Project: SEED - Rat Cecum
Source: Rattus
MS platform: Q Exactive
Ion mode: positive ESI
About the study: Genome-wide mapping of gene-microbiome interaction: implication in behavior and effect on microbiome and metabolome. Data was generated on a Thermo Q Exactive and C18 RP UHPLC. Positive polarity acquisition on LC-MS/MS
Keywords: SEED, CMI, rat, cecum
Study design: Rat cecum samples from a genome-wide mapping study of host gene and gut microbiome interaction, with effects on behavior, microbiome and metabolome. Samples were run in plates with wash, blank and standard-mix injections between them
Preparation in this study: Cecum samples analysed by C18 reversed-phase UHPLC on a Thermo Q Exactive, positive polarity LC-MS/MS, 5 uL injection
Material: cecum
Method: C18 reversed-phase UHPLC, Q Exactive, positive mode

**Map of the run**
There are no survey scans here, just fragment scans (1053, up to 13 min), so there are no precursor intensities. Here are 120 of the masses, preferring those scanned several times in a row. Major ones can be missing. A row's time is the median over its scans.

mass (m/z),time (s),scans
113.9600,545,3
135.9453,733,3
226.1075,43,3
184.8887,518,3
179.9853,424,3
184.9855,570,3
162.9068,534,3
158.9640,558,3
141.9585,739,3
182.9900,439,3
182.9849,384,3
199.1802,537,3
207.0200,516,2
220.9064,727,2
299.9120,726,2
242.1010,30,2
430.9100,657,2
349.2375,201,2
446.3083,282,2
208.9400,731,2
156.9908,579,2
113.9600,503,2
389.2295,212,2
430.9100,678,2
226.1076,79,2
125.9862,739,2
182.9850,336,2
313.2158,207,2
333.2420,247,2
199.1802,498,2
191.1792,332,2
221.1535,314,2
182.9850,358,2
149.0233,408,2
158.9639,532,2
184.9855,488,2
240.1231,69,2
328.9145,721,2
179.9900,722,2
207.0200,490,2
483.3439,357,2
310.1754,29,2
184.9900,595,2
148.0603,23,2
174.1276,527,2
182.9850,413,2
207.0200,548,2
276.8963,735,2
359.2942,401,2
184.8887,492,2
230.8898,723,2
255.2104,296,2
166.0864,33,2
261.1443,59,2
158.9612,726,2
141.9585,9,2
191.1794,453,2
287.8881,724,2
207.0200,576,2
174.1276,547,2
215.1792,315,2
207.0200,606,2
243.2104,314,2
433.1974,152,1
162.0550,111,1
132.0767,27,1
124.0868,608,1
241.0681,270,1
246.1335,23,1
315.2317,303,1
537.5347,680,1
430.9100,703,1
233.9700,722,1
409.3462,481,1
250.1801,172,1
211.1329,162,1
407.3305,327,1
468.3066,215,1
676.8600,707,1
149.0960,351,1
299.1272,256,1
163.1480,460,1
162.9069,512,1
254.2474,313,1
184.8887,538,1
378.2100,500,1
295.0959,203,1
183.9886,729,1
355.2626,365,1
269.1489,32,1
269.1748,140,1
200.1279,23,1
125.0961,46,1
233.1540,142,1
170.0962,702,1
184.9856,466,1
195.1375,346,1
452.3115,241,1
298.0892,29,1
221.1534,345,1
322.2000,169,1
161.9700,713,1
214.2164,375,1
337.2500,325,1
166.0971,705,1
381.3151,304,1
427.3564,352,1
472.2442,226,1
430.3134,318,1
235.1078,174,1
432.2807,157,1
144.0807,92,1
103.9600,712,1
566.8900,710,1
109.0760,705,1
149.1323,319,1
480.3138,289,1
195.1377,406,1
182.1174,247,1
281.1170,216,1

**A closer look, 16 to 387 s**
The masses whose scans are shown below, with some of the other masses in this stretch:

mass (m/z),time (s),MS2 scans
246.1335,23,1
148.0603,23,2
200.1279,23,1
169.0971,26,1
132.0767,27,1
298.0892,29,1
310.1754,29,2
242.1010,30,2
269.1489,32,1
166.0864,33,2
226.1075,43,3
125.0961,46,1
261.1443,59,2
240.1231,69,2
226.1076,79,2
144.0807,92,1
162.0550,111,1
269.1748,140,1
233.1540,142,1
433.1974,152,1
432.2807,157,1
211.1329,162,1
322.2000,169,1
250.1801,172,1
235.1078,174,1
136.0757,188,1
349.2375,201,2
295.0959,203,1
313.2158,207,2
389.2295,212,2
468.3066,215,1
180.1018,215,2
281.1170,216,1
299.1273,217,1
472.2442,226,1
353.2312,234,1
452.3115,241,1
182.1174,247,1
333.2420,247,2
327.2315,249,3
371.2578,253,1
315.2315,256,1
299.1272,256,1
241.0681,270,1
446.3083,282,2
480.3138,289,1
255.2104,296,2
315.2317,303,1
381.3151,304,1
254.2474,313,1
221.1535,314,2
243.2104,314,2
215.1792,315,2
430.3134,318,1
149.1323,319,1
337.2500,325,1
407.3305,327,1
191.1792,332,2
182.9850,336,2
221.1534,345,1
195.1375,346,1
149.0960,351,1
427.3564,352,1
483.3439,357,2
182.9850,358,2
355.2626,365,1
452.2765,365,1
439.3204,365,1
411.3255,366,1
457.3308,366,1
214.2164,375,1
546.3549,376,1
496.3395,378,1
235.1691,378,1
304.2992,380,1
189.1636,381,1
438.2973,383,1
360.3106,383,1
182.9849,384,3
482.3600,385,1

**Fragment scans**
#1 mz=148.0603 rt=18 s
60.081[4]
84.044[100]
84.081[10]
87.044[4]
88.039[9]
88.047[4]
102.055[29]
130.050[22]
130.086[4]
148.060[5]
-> [M+H]+ of glutamic acid (C5H9NO4); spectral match. NC(CCC(=O)O)C(=O)O.
Assigned peaks: 84.044 = C4H6NO+ loss of CH2O2 + H2O; 102.055 = C4H8NO2+ loss of CH2O2; 130.050 = C5H8NO3+ loss of H2O; 148.060 = C5H10NO4+ precursor

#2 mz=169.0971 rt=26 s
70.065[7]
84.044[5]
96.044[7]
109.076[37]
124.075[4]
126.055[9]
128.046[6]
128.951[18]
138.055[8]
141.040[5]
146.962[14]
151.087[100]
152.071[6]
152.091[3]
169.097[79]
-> Ion formula probably C8H13N2O2+. Confidence 0.59.
Assigned peaks: 70.065 = C4H8N+ loss of C4H5NO2; 84.044 = C4H6NO+ loss of C4H7NO; 96.044 = C5H6NO+ loss of C3H7NO; 109.076 = C6H9N2+ loss of C2H4O2; 124.075 = C7H10NO+ loss of CH3NO; 126.055 = C6H8NO2+ loss of C2H5N; 138.055 = C7H8NO2+ loss of CH5N; 151.087 = C8H11N2O+ loss of H2O; 152.071 = C8H10NO2+ loss of NH3; 169.097 = C8H13N2O2+ precursor

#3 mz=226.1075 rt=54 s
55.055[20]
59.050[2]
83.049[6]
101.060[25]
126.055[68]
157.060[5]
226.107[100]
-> Ion formula probably C11H16NO4+. Confidence 0.63.
Chance of each structure for C11H15NO4 [M+H]+: 5-(3-hydroxy-2-methyl-4-oxo-1-pyridinyl)pentanoic acid, Cc1c(O)c(=O)ccn1CCCCC(=O)O, p=35%; something else, p=65%
Assigned peaks: 55.055 = C4H7+ loss of C7H9NO4; 83.049 = C5H7O+ loss of C6H9NO3; 101.060 = C5H9O2+ loss of C6H7NO2; 126.055 = C6H8NO2+ loss of C5H8O2; 226.107 = C11H16NO4+ precursor

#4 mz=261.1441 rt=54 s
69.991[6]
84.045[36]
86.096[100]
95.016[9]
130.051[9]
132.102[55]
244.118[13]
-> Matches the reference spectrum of gamma-Glutamylleucine. Formula C11H20N2O5, ion [M+H]+, structure CC(C)CC(N=C(O)CCC(N)C(=O)O)C(=O)O. Stereochemistry is not determined.
Assigned peaks: 84.045 = C4H6NO+ loss of C7H15NO4; 86.096 = C5H12N+ loss of C6H9NO5; 132.102 = C6H14NO2+ loss of C5H7NO3; 244.118 = C11H18NO5+ loss of NH3

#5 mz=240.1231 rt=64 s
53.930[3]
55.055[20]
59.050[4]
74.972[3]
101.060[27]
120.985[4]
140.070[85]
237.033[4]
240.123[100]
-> Composition C12H18NO4+; not identified further. Confidence 0.99.
Chance of each structure for C12H17NO4 [M+H]+: CCc1c(O)c(=O)ccn1CCCCC(=O)O (in silico), p=17%; something else, p=83%
Assigned peaks: 55.055 = C4H7+ loss of C8H11NO4; 59.050 = C3H7O+ loss of C9H11NO3; 101.060 = C5H9O2+ loss of C7H9NO2; 140.070 = C7H10NO2+ loss of C5H8O2; 240.123 = C12H18NO4+ precursor

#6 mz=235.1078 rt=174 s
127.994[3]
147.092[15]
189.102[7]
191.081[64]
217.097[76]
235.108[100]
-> C12H15N2O3+; most likely C12H14N2O3 as [M+H]+. No structure assigned. Confidence 0.96.
Chance of each structure for C12H14N2O3 [M+H]+: 4-(2-hydroxyethyl)-6,7-dimethyl-1H-quinoxaline-2,3-dione, Cc1cc2[nH]c(=O)c(=O)n(CCO)c2cc1C, p=12%; something else, p=88%
Assigned peaks: 147.092 = C9H11N2+ loss of C3H4O3; 189.102 = C11H13N2O+ loss of CH2O2; 191.081 = C10H11N2O2+ loss of C2H4O; 217.097 = C12H13N2O2+ loss of H2O; 235.108 = C12H15N2O3+ precursor

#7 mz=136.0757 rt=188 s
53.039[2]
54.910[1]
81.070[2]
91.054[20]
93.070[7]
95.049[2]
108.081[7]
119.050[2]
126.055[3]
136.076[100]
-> Composition C8H10NO+; not identified further. Confidence 1.00.
Assigned peaks: 53.039 = C4H5+ loss of C4H5NO; 81.070 = C6H9+ loss of C2HNO; 91.054 = C7H7+ loss of CH3NO; 93.070 = C7H9+ loss of HNCO; 95.049 = C6H7O+ loss of C2H3N; 108.081 = C7H10N+ loss of CO; 136.076 = C8H10NO+ precursor

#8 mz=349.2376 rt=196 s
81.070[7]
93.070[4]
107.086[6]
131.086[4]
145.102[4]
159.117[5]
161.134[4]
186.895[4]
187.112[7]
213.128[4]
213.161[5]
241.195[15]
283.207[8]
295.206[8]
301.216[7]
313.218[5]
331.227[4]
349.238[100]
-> Composition C21H33O4+; not identified further. Confidence 1.00.
Chance of each structure: Alfadolone, CC12CC(=O)C3C(CCC4CC(O)CCC43C)C1CCC2C(=O)CO as [M+H]+, p=26%; CC(=O)C1(O)CCC2C3CCC4CC(O)CCC4(C)C3C(=O)CC21C as [M+H]+, p=15%; 17alpha,21-Dihydroxypregnenolone, CC12CCC(O)CC1=CCC1C2CCC2(C)C1CCC2(O)C(=O)CO as [M+H]+, p=7%; CC12CCC(O)CC1CCC1C2C(O)CC2(C)C1CCC2(O)C(=O)CO as [M+H-H2O]+, p=7%; CC12CCC(O)CC1=CCC1C2CCC23COC(O)(CO)C2CCC13 as [M+H]+, p=7%; something else, p=38%
Assigned peaks: 81.070 = C6H9+; 93.070 = C7H9+; 107.086 = C8H11+; 131.086 = C10H11+; 145.102 = C11H13+; 159.117 = C12H15+ loss of C9H18O4; 187.112 = C13H15O+ loss of C8H18O3; 241.195 = C18H25+ loss of C3H8O4; 295.206 = C21H27O+ loss of 3 H2O; 301.216 = C20H29O2+ loss of CH4O2; 331.227 = C21H31O3+ loss of H2O; 349.238 = C21H33O4+ precursor

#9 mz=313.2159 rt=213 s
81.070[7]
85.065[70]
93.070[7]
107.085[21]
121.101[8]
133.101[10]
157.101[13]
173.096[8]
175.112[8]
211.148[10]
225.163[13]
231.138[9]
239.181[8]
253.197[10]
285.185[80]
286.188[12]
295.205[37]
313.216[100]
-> Composition C21H29O2+; not identified further. Confidence 1.00.
Assigned peaks: 81.070 = C6H9+; 85.065 = C5H9O+; 93.070 = C7H9+; 107.085 = C8H11+; 121.101 = C9H13+ loss of C12H16O2; 133.101 = C10H13+ loss of C11H16O2; 157.101 = C12H13+ loss of C9H16O2; 173.096 = C12H13O+ loss of C9H16O; 175.112 = C12H15O+ loss of C9H14O; 211.148 = C16H19+ loss of C5H10O2; 225.163 = C17H21+ loss of C4H8O2; 231.138 = C15H19O2+ loss of C6H10; 285.185 = C19H25O2+ loss of C2H4; 295.205 = C21H27O+ loss of H2O; 313.216 = C21H29O2+ precursor

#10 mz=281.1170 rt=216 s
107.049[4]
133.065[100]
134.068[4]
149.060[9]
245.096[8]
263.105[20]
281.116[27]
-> Composition C18H17O3+; not identified further. Confidence 0.98. Likely class: Furanoid lignans.
Assigned peaks: 133.065 = C9H9O+ loss of C9H8O2; 149.060 = C9H9O2+ loss of C9H8O; 245.096 = C18H13O+ loss of 2 H2O; 281.116 = C18H17O3+ precursor

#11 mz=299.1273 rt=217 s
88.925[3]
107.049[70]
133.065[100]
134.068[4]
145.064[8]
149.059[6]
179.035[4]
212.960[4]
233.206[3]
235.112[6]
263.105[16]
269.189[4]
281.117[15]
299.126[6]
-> Level 2: Enterolactone | C18H18O4 | [M+H]+ | O=C1OCC(Cc2cccc(O)c2)C1Cc1cccc(O)c1.
Assigned peaks: 107.049 = C7H7O+ (*Cc1cccc(O)c1); 133.065 = C9H9O+ loss of C9H10O3; 145.064 = C10H9O+ loss of C8H10O3; 149.059 = C9H9O2+ loss of C9H10O2; 235.112 = C17H15O+ loss of CH2O2 + H2O; 281.117 = C18H17O3+ loss of H2O; 299.126 = C18H19O4+ precursor

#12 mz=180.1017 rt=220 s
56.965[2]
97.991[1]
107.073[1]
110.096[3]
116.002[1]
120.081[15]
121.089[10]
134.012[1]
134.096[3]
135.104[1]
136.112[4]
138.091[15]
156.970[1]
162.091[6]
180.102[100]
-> Composition C10H14NO2+; not identified further. Confidence 0.99.
Assigned peaks: 110.096 = C7H12N+ loss of C3H2O2; 120.081 = C8H10N+ loss of C2H4O2; 121.089 = C8H11N+•; 134.096 = C9H12N+ loss of CH2O2; 136.112 = C9H14N+ loss of CO2; 138.091 = C8H12NO+ loss of C2H2O; 162.091 = C10H12NO+ loss of H2O; 180.102 = C10H14NO2+ precursor

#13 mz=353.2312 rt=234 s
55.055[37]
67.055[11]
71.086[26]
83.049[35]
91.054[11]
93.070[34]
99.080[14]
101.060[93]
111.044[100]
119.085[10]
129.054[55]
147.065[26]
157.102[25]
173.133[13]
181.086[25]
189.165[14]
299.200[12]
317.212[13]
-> Composition C20H33O5+; not identified further. Confidence 1.00.
Assigned peaks: 55.055 = C4H7+; 67.055 = C5H7+; 71.086 = C5H11+; 83.049 = C5H7O+; 91.054 = C7H7+; 93.070 = C7H9+; 99.080 = C6H11O+; 101.060 = C5H9O2+; 111.044 = C6H7O2+; 119.085 = C9H11+; 129.054 = C6H9O3+; 147.065 = C6H11O4+; 157.102 = C12H13+; 173.133 = C13H17+ loss of C7H16O5; 181.086 = C10H13O3+ loss of C10H20O2; 189.165 = C14H21+ loss of C6H12O5; 299.200 = C20H27O2+ loss of 3 H2O; 317.212 = C20H29O3+ loss of 2 H2O

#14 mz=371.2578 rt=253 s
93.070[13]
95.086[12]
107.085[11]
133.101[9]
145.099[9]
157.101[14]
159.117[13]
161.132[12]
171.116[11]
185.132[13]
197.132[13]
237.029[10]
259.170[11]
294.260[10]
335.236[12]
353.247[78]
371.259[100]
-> Composition C24H35O3+; not identified further. Confidence 1.00.
Assigned peaks: 93.070 = C7H9+; 95.086 = C7H11+; 107.085 = C8H11+; 133.101 = C10H13+; 157.101 = C12H13+; 159.117 = C12H15+; 161.132 = C12H17+; 185.132 = C14H17+ loss of C10H18O3; 197.132 = C15H17+ loss of C9H18O3; 353.247 = C24H33O2+ loss of H2O; 371.259 = C24H35O3+ precursor

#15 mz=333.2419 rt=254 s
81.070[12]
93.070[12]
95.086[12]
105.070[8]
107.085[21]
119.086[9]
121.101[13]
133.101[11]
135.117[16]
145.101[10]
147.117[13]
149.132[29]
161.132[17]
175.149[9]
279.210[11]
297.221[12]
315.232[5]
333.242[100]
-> C21H33O3+; most likely C21H32O3 as [M+H]+. No structure assigned. Confidence 0.93.
Chance of each structure for C21H32O3 [M+H]+: CC12CCC(O)CC1CCC1C2CCC2(C)C(=CC=O)CCC12O, p=9%; CC12CCC3C(CCC4CC(O)CCC43C)C1CC=C2C(=O)CO (in silico), p=7%; CC(=O)C1=CC(O)C2C3CCC4CC(O)CCC4(C)C3CCC12C, p=6%; Alfaxalone, CC(=O)C1CCC2C3CCC4CC(O)CCC4(C)C3C(=O)CC12C, p=6%; CC(=O)C12OC1CC1C3CCC4CC(O)CCC4(C)C3CCC12C, p=3%; something else, p=69%
Assigned peaks: 81.070 = C6H9+; 93.070 = C7H9+; 95.086 = C7H11+; 105.070 = C8H9+; 107.085 = C8H11+; 119.086 = C9H11+; 121.101 = C9H13+; 133.101 = C10H13+; 135.117 = C10H15+ loss of C11H18O3; 145.101 = C11H13+ loss of C10H20O3; 147.117 = C11H15+ loss of C10H18O3; 149.132 = C11H17+ loss of C10H16O3; 161.132 = C12H17+ loss of C9H16O3; 175.149 = C13H19+ loss of C8H14O3; 279.210 = C21H27+ loss of 3 H2O; 297.221 = C21H29O+ loss of 2 H2O; 315.232 = C21H31O2+ loss of H2O; 333.242 = C21H33O3+ precursor

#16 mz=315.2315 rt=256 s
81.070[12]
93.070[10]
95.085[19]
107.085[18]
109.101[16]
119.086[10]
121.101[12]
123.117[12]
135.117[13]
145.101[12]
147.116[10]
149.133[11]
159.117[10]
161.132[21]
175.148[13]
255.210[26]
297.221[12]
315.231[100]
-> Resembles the [M+H-H2O]+ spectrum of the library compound (CC(C=O)=CCCC(C)C1CCC(C)C12CC=C(C)C(O)C2, m/z 287.2369); the precursor differs by +CO. Ion formula C21H31O2+. The formula is firmer than the structure.
Assigned peaks: 81.070 = C6H9+; 93.070 = C7H9+; 95.085 = C7H11+; 107.085 = C8H11+; 109.101 = C8H13+; 119.086 = C9H11+ loss of C12H20O2; 121.101 = C9H13+ loss of C12H18O2; 123.117 = C9H15+ loss of C12H16O2; 135.117 = C10H15+ loss of C11H16O2; 145.101 = C11H13+ loss of C10H18O2; 147.116 = C11H15+ loss of C10H16O2; 149.133 = C11H17+ loss of C10H14O2; 159.117 = C12H15+ loss of C9H16O2; 161.132 = C12H17+ loss of C9H14O2; 175.148 = C13H19+ loss of C8H12O2; 297.221 = C21H29O+ loss of H2O; 315.231 = C21H31O2+ precursor

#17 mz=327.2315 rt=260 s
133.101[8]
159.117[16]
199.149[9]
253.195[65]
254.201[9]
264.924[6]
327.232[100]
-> Composition C22H31O2+; not identified further. Confidence 1.00.
Assigned peaks: 133.101 = C10H13+ loss of C12H18O2; 159.117 = C12H15+ loss of C10H16O2; 199.149 = C15H19+ loss of C7H12O2; 253.195 = C19H25+ loss of C3H6O2; 327.232 = C22H31O2+ precursor

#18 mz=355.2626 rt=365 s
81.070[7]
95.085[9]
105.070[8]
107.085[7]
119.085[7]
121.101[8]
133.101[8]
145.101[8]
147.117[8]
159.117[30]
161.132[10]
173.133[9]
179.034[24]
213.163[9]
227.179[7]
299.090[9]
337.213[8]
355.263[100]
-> Composition C24H35O2+; not identified further. Confidence 0.93.
Assigned peaks: 81.070 = C6H9+; 95.085 = C7H11+; 105.070 = C8H9+; 107.085 = C8H11+; 119.085 = C9H11+; 121.101 = C9H13+; 133.101 = C10H13+; 145.101 = C11H13+; 147.117 = C11H15+; 159.117 = C12H15+ loss of C12H20O2; 161.132 = C12H17+ loss of C12H18O2; 173.133 = C13H17+ loss of C11H18O2; 213.163 = C16H21+ loss of C8H14O2; 227.179 = C17H23+ loss of C7H12O2; 355.263 = C24H35O2+ precursor

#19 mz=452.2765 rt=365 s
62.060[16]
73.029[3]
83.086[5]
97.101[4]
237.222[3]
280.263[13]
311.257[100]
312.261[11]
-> Lipid: LPE 16:1 (C21H42NO7P, [M+H]+). The chain is known only by its carbons and double bonds.
Assigned peaks: 62.060 = C2H8NO+; 83.086 = C6H11+; 97.101 = C7H13+; 280.263 = C18H34NO+ loss of C3H9O6P; 311.257 = C19H35O3+ loss of C2H8NO4P

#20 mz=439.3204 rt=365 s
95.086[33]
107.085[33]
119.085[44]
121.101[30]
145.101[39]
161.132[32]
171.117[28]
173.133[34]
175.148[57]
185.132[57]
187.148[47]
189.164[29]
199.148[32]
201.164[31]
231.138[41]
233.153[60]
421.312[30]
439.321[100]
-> Composition C29H43O3+; not identified further. Confidence 1.00.
Assigned peaks: 95.086 = C7H11+; 107.085 = C8H11+; 119.085 = C9H11+; 121.101 = C9H13+; 145.101 = C11H13+; 161.132 = C12H17+; 171.117 = C13H15+; 173.133 = C13H17+; 175.148 = C13H19+; 185.132 = C14H17+; 187.148 = C14H19+; 189.164 = C14H21+; 199.148 = C15H19+; 201.164 = C15H21+; 231.138 = C15H19O2+; 233.153 = C15H21O2+; 439.321 = C29H43O3+ precursor

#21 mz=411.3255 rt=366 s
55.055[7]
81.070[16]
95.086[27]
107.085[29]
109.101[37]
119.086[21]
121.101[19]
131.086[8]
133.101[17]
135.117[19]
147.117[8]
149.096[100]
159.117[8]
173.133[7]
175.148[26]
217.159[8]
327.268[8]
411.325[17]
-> Composition C28H43O2+; not identified further. Confidence 0.99.
Assigned peaks: 55.055 = C4H7+; 81.070 = C6H9+; 95.086 = C7H11+; 107.085 = C8H11+; 109.101 = C8H13+; 119.086 = C9H11+; 121.101 = C9H13+; 131.086 = C10H11+; 133.101 = C10H13+; 135.117 = C10H15+; 147.117 = C11H15+; 149.096 = C10H13O+; 159.117 = C12H15+; 173.133 = C13H17+; 175.148 = C13H19+; 217.159 = C15H21O+ loss of C13H22O; 327.268 = C23H35O+ loss of C5H8O; 411.325 = C28H43O2+ precursor

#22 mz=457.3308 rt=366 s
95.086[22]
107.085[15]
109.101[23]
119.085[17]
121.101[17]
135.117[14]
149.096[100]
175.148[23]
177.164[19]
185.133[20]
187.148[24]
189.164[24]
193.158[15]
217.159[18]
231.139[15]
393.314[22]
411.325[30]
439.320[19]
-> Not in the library, but it fragments like Betulonic acid (C=C(C)C1CCC2(C(=O)O)CCC3(C)C(CCC4C5(C)CCC(=O)C(C)(C)C5CCC43C)C12) offset by +1.9793 = +O -CH2. That gives C29H44O4 ([M+H]+). The formula is firmer than the structure.
Assigned peaks: 95.086 = C7H11+; 107.085 = C8H11+; 109.101 = C8H13+; 119.085 = C9H11+; 121.101 = C9H13+; 135.117 = C10H15+; 149.096 = C10H13O+; 175.148 = C13H19+; 177.164 = C13H21+; 185.133 = C14H17+; 187.148 = C14H19+; 189.164 = C14H21+; 193.158 = C13H21O+; 217.159 = C15H21O+; 393.314 = C28H41O+ loss of CH2O2 + H2O; 411.325 = C28H43O2+ loss of CH2O2; 439.320 = C29H43O3+ loss of H2O

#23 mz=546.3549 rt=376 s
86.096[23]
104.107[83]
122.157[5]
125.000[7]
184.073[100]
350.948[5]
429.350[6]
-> Lipid: LPC 20:3 (C28H52NO7P, [M+H]+).
Assigned peaks: 86.096 = C5H12N+; 104.107 = C5H14NO+; 125.000 = C2H6O4P+; 184.073 = C5H15NO4P+; 429.350 = C25H50O3P+ loss of C3H3NO4

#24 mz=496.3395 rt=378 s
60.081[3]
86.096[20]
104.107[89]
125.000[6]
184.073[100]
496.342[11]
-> LPC 16:0, C24H50NO7P, [M+H]+; lysophosphatidylcholine by its class-specific fragments.
Assigned peaks: 86.096 = C5H12N+; 104.107 = C5H14NO+; 125.000 = C2H6O4P+; 184.073 = C5H15NO4P+; 496.342 = C24H51NO7P+ precursor

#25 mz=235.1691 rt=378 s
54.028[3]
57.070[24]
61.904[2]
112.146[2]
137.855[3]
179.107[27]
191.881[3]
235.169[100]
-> C15H23O2+; most likely C15H22O2 as [M+H]+. No structure assigned. Confidence 0.95.
Chance of each structure for C15H22O2 [M+H]+: 3,5-Ditert-butyl-4-hydroxybenzaldehyde, CC(C)(C)c1cc(C=O)cc(C(C)(C)C)c1O, p=48%; 3,5-Di-tert-butylsalicylaldehyde, CC(C)(C)c1cc(C=O)c(O)c(C(C)(C)C)c1, p=9%; something else, p=43%
Assigned peaks: 57.070 = C4H9+ loss of C11H14O2; 179.107 = C11H15O2+ loss of C4H8; 235.169 = C15H23O2+ precursor

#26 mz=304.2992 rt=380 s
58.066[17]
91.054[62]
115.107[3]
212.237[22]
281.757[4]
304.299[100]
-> [M]+ of C21H38N: Benzododecinium, CCCCCCCCCCCC[N+](C)(C)Cc1ccccc1, or an isomer much like it. Confidence 0.97.
Assigned peaks: 58.066 = C3H8N+; 91.054 = C7H7+; 212.237 = C14H30N+ loss of C7H8; 304.299 = C21H38N+ precursor

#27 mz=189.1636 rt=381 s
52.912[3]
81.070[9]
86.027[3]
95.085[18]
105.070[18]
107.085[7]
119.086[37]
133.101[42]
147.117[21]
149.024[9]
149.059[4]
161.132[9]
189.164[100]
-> Composition C14H21+; not identified further. Confidence 1.00.
Chance of each structure for C14H22O [M+H-H2O]+: C=C(C)C1CCC2(C)CCC(O)C=C2C1, p=5%; CC1=CC2(C=CC(C)O2)C(C(C)C)CC1, p=3%; 7,7-dimethyl-6-methylidenetricyclo[6.2.1.01,5]undecan-3-ol, C=C1C2CC(O)CC23CCC(C3)C1(C)C, p=3%; something else, p=89%
Assigned peaks: 81.070 = C6H9+ loss of C8H12; 95.085 = C7H11+ loss of C7H10; 105.070 = C8H9+ loss of C6H12; 107.085 = C8H11+ loss of C6H10; 119.086 = C9H11+ loss of C5H10; 133.101 = C10H13+ loss of C4H8; 147.117 = C11H15+ loss of C3H6; 161.132 = C12H17+ loss of C2H4; 189.164 = C14H21+ precursor

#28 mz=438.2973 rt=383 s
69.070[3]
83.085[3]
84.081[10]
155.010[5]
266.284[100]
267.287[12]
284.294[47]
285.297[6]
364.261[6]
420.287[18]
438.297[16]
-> [M+H]+ of LPE O-16:1, C21H44NO6P; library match, given at the level the spectrum supports. Double-bond position and branching are not determined.
Assigned peaks: 83.085 = C6H11+; 84.081 = C5H10N+; 155.010 = C3H8O5P+; 266.284 = C18H36N+ loss of C3H9O6P; 284.294 = C18H38NO+ loss of C3H7O5P; 364.261 = C18H39NO4P+ loss of C3H6O2; 420.287 = C21H43NO5P+ loss of H2O; 438.297 = C21H45NO6P+ precursor

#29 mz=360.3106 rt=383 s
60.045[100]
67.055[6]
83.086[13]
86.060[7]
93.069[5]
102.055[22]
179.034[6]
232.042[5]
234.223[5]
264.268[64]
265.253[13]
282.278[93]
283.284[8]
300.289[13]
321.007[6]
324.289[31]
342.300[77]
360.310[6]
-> C20H41NO4, seen as [M+H]+: Cer 20:0;O3. Only the total of carbons and double bonds is known.
Assigned peaks: 60.045 = C2H6NO+; 67.055 = C5H7+; 83.086 = C6H11+; 86.060 = C4H8NO+; 93.069 = C7H9+; 102.055 = C4H8NO2+; 264.268 = C18H34N+; 265.253 = C18H33O+; 282.278 = C18H36NO+ loss of C2H6O3; 300.289 = C18H38NO2+ loss of C2H4O2; 324.289 = C20H38NO2+ loss of 2 H2O; 342.300 = C20H40NO3+ loss of H2O; 360.310 = C20H42NO4+ precursor

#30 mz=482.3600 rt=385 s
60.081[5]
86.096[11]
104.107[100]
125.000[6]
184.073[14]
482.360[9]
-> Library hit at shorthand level: LPC O-16:0 | C24H52NO6P | [M+H]+. Branching and the place of the chain on the backbone are not determined.
Assigned peaks: 60.081 = C3H10N+; 86.096 = C5H12N+; 104.107 = C5H14NO+; 125.000 = C2H6O4P+; 184.073 = C5H15NO4P+; 482.360 = C24H53NO6P+ precursor

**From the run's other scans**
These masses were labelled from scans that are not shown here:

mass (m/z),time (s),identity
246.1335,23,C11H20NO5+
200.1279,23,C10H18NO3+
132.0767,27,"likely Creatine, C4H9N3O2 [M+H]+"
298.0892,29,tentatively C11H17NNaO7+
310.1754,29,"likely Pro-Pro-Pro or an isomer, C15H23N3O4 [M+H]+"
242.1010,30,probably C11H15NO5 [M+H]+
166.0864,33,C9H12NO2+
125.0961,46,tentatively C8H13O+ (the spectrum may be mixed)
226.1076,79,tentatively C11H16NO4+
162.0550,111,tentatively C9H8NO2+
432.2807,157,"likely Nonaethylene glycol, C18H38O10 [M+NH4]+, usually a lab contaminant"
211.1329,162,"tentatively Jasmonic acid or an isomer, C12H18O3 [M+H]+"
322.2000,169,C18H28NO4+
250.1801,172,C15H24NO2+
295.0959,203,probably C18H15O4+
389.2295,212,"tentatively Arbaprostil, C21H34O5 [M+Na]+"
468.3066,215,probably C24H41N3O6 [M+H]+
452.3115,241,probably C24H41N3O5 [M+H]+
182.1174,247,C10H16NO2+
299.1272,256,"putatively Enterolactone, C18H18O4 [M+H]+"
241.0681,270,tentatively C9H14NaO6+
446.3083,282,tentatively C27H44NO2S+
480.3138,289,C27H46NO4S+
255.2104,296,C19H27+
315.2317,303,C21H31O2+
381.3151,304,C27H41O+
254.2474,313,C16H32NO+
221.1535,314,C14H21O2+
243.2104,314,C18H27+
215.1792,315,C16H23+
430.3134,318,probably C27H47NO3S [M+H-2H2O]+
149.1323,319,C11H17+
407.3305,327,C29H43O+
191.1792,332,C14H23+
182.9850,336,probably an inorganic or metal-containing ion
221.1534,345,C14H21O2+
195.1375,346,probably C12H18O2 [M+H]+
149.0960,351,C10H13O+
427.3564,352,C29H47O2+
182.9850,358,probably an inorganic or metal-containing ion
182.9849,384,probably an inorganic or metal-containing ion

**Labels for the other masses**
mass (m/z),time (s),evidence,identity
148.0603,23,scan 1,"putatively glutamic acid, C5H9NO4 [M+H]+"
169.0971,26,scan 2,tentatively C8H13N2O2+
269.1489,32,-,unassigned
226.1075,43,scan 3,tentatively C11H16NO4+
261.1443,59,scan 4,"putatively gamma-Glutamylleucine or an isomer, C11H20N2O5 [M+H]+"
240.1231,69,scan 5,C12H18NO4+
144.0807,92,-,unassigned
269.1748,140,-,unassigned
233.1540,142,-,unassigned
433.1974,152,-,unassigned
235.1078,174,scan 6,probably C12H14N2O3 [M+H]+
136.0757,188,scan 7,C8H10NO+
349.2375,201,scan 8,C21H33O4+
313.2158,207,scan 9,C21H29O2+
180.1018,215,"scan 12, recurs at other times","C10H14NO2+ (perhaps background, or a peak's tail)"
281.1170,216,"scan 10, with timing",probably [M+H-H2O]+ of the molecule that gives 299.1273 (putatively Enterolactone)
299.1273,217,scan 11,"putatively Enterolactone, C18H18O4 [M+H]+"
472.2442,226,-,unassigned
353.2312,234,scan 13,C20H33O5+
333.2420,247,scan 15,probably C21H32O3 [M+H]+
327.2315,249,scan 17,C22H31O2+
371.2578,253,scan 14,C24H35O3+
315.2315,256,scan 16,C21H31O2+
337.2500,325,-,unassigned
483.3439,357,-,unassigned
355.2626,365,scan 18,C24H35O2+
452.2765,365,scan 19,"LPE 16:1, C21H42NO7P [M+H]+"
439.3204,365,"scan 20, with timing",probably [M+H-H2O]+ of the molecule that gives 457.3308 (C29H44O4)
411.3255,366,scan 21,C28H43O2+
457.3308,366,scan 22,probably C29H44O4 [M+H]+
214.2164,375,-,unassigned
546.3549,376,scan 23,"LPC 20:3, C28H52NO7P [M+H]+"
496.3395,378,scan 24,"LPC 16:0, C24H50NO7P [M+H]+"
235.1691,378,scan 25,probably C15H22O2 [M+H]+
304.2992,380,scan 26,"Benzododecinium or an isomer, C21H38N [M]+, usually a lab contaminant"
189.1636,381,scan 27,C14H21+
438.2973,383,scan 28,"putatively LPE O-16:1, C21H44NO6P [M+H]+"
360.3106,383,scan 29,"putatively Cer 20:0;O3, C20H41NO4 [M+H]+"
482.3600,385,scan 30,"putatively LPC O-16:0, C24H52NO6P [M+H]+"

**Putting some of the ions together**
- At 217 s, 2 masses probably come from one molecule, putatively Enterolactone (C18H18O4): 299.1273 [M+H]+ and 281.1170 [M+H-H2O]+.
- At 366 s, 2 masses probably come from one molecule, C29H44O4: 457.3308 [M+H]+ and 439.3204 [M+H-H2O]+.